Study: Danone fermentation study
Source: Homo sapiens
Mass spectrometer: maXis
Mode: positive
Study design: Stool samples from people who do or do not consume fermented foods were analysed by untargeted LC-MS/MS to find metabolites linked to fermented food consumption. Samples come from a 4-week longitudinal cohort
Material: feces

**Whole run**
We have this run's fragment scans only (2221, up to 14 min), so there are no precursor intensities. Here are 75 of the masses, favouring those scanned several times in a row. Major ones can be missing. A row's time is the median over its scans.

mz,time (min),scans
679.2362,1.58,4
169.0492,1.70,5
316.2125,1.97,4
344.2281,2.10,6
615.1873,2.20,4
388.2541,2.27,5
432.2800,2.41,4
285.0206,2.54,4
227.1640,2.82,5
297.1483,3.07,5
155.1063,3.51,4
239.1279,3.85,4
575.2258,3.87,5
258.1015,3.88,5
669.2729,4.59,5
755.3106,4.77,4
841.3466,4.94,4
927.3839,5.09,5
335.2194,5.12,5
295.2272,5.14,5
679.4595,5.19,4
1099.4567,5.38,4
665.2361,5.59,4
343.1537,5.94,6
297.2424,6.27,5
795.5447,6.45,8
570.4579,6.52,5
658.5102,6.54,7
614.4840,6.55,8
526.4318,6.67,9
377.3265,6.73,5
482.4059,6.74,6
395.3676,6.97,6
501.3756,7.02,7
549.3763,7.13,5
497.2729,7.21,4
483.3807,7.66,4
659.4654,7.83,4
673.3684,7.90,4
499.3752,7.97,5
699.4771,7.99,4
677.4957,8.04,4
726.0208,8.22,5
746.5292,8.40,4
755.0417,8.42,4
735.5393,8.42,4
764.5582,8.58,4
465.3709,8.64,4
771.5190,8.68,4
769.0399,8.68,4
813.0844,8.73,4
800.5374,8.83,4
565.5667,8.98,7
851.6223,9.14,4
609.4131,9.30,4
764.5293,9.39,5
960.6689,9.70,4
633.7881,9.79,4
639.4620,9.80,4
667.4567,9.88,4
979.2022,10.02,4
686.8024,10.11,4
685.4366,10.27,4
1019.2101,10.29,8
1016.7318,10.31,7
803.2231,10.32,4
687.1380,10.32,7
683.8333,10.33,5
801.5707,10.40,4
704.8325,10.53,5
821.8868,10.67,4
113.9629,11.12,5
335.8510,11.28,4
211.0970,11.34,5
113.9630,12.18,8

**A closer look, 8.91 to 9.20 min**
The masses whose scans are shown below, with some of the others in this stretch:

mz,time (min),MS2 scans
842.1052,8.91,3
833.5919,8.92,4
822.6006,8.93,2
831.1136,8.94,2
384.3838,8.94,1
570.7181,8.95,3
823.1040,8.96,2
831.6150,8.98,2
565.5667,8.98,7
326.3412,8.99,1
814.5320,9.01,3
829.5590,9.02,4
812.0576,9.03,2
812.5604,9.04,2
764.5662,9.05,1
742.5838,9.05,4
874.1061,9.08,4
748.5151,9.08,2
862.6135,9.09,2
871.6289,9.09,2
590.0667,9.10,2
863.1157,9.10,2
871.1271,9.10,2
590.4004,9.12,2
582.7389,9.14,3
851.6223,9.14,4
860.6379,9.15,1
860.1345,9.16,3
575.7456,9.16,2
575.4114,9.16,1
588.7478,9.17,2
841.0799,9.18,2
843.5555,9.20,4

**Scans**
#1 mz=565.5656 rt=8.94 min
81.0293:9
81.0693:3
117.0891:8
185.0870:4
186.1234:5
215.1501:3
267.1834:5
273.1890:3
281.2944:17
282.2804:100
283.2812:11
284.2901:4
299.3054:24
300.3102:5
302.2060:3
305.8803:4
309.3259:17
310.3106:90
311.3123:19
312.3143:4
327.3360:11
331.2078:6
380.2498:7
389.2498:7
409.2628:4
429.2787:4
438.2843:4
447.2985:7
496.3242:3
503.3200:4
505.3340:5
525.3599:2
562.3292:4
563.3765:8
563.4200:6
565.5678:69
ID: Likely N-[2-(hexadecanoylamino)ethyl]octadecanamide, CCCCCCCCCCCCCCCCCC(=O)NCCNC(=O)CCCCCCCCCCCCCCC or a close isomer (C36H72N2O2, [M+H]+). Confidence 0.71. Class: Fatty Acyls. A better scan would help confirm this.
Annotated peaks: 281.2944 C18H37N2+; 282.2804 C18H36NO+; 299.3054 C18H39N2O+; 309.3259 C20H41N2+; 310.3106 C20H40NO+; 327.3360 C20H43N2O+; 565.5678 C36H73N2O2+ precursor

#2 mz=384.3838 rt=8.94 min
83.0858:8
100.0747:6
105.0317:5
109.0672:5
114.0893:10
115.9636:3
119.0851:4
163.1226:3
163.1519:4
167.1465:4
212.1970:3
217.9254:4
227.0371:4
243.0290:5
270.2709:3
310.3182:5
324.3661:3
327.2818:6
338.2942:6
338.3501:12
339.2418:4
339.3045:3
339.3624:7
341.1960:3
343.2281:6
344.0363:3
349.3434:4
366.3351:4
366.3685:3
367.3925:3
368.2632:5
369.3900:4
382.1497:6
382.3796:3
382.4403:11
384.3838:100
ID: Tentative composition C24H50NO2+.

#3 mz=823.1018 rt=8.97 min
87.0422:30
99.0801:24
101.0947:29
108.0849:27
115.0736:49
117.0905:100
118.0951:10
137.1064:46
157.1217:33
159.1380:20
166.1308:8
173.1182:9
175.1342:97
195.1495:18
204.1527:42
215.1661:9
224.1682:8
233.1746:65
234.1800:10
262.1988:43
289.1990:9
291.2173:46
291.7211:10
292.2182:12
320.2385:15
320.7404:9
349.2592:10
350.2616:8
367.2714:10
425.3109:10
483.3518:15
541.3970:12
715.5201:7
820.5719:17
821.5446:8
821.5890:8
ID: Fragments with one fitting formula: 159.1380 C9H19O2+, 137.1064 C8H13N2+.

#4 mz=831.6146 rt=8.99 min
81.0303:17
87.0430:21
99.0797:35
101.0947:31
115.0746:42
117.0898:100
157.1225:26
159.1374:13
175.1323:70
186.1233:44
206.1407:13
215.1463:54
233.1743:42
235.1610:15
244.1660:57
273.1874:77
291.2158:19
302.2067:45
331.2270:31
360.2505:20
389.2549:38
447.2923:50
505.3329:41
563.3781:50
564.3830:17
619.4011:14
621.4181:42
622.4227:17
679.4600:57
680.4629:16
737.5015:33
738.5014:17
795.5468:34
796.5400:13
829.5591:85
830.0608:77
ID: Fragments with one fitting formula: 157.1225 C9H17O2+, 87.0430 C4H7O2+.

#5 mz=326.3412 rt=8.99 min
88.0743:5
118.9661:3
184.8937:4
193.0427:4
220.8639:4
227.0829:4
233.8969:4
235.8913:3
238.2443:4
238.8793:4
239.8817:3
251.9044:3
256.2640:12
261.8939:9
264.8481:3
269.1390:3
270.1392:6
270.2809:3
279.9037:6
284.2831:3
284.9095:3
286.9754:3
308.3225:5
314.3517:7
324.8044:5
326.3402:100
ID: Tentative composition C21H44NO+.

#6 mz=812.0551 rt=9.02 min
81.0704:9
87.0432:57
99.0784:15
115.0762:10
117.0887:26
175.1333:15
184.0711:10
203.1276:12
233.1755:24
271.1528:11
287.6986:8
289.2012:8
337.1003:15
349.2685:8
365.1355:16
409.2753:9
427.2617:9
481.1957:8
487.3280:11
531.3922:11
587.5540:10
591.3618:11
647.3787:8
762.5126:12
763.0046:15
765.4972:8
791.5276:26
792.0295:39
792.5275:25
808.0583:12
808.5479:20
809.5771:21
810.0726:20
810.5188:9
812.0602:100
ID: Fragments with one fitting formula: 87.0432 C4H7O2+, 81.0704 C6H9+.

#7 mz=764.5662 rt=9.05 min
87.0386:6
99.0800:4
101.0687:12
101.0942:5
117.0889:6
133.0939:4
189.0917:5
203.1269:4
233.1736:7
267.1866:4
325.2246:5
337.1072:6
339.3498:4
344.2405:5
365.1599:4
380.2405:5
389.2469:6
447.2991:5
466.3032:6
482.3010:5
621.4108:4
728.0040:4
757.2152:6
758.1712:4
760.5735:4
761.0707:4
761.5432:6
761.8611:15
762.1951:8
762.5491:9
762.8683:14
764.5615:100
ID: Tentative composition C42H79NNaO9+. Another ion of the same compound would help confirm this.

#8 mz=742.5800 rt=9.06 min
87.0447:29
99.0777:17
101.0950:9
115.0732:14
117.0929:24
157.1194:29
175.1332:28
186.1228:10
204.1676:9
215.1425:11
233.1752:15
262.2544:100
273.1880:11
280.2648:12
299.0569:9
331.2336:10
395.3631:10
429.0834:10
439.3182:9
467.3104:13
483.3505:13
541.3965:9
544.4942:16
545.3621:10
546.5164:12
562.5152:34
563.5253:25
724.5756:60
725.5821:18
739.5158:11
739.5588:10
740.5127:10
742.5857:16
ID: Tentative composition C42H80NO9+.

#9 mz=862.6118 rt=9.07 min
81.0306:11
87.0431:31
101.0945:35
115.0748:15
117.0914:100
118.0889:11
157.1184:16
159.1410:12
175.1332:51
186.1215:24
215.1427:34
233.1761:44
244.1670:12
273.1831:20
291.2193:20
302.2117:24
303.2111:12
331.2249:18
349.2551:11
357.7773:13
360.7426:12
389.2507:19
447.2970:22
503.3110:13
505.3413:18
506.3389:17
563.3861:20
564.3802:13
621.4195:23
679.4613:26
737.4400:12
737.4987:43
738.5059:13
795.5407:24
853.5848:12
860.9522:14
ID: Fragments with one fitting formula: 117.0914 C6H13O2+, 87.0431 C4H7O2+.

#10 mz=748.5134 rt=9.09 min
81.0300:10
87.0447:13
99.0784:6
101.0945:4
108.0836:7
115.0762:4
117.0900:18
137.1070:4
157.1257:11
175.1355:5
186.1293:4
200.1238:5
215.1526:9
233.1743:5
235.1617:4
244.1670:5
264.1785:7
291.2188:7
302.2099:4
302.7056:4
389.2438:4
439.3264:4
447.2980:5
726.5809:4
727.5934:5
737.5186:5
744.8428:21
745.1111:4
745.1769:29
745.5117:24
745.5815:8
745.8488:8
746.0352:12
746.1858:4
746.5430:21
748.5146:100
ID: Fragments with one fitting formula: 137.1070 C8H13N2+, 87.0447 C4H7O2+.

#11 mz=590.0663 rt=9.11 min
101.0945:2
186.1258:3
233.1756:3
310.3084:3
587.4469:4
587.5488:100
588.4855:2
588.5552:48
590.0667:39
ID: Reads as inorganic or metal-containing ion. A better scan would help confirm this. Confidence 0.78.

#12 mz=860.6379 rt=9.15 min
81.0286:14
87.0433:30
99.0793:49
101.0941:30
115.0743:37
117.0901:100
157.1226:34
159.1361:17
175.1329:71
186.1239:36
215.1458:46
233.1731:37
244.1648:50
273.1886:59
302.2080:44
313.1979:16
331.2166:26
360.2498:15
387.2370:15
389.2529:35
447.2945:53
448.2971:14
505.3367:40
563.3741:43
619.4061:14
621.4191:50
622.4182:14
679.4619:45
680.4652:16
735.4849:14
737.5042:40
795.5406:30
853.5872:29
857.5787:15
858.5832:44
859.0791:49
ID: Fragments with one fitting formula: 157.1226 C9H17O2+, 87.0433 C4H7O2+.

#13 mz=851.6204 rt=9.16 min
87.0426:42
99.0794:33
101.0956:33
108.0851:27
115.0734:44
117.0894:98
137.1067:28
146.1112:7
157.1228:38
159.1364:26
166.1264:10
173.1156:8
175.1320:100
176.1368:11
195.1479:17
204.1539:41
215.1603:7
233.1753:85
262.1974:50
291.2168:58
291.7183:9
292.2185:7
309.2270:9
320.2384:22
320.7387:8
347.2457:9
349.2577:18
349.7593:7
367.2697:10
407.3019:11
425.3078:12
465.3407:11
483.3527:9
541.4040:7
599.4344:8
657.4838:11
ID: Fragments with one fitting formula: 157.1228 C9H17O2+, 137.1067 C8H13N2+.

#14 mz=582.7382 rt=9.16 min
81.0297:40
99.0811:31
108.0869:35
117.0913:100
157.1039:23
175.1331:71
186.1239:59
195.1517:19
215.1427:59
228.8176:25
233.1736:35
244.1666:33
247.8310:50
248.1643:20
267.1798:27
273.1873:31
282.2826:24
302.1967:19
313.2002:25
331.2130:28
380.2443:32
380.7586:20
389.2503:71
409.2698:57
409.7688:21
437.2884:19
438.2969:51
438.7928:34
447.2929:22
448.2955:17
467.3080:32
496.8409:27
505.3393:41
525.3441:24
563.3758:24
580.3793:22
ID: Fragments with one fitting formula: 117.0913 C6H13O2+, 99.0811 C6H11O+.

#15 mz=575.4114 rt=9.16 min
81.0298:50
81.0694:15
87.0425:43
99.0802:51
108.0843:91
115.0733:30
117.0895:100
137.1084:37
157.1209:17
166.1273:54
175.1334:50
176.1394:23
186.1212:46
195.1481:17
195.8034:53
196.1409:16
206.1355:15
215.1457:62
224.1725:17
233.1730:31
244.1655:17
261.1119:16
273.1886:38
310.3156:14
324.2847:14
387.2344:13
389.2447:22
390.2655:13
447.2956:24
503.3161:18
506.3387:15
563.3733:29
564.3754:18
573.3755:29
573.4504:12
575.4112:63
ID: Fragments with one fitting formula: 81.0694 C6H9+.

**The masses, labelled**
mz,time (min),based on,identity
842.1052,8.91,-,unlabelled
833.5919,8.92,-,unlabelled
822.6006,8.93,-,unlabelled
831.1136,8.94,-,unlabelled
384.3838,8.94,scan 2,tentatively C24H50NO2+
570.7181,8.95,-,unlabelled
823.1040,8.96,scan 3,unlabelled
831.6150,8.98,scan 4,unlabelled
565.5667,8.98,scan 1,"likely N-[2-(hexadecanoylamino)ethyl]octadecanamide or an isomer, C36H72N2O2 [M+H]+, usually a lab contaminant"
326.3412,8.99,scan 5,tentatively C21H44NO+
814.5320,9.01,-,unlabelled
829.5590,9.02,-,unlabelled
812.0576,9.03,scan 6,unlabelled
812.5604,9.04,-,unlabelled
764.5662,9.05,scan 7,tentatively C42H79NNaO9+
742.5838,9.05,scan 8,tentatively C42H80NO9+
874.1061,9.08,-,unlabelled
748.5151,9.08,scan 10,unlabelled
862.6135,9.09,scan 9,unlabelled
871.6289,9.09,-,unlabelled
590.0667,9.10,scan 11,probably an inorganic or metal-containing ion
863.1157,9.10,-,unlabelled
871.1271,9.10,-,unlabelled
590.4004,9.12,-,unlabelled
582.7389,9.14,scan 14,unlabelled
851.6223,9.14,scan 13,unlabelled
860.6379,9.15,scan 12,unlabelled
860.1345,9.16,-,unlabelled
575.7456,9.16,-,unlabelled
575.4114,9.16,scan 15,unlabelled
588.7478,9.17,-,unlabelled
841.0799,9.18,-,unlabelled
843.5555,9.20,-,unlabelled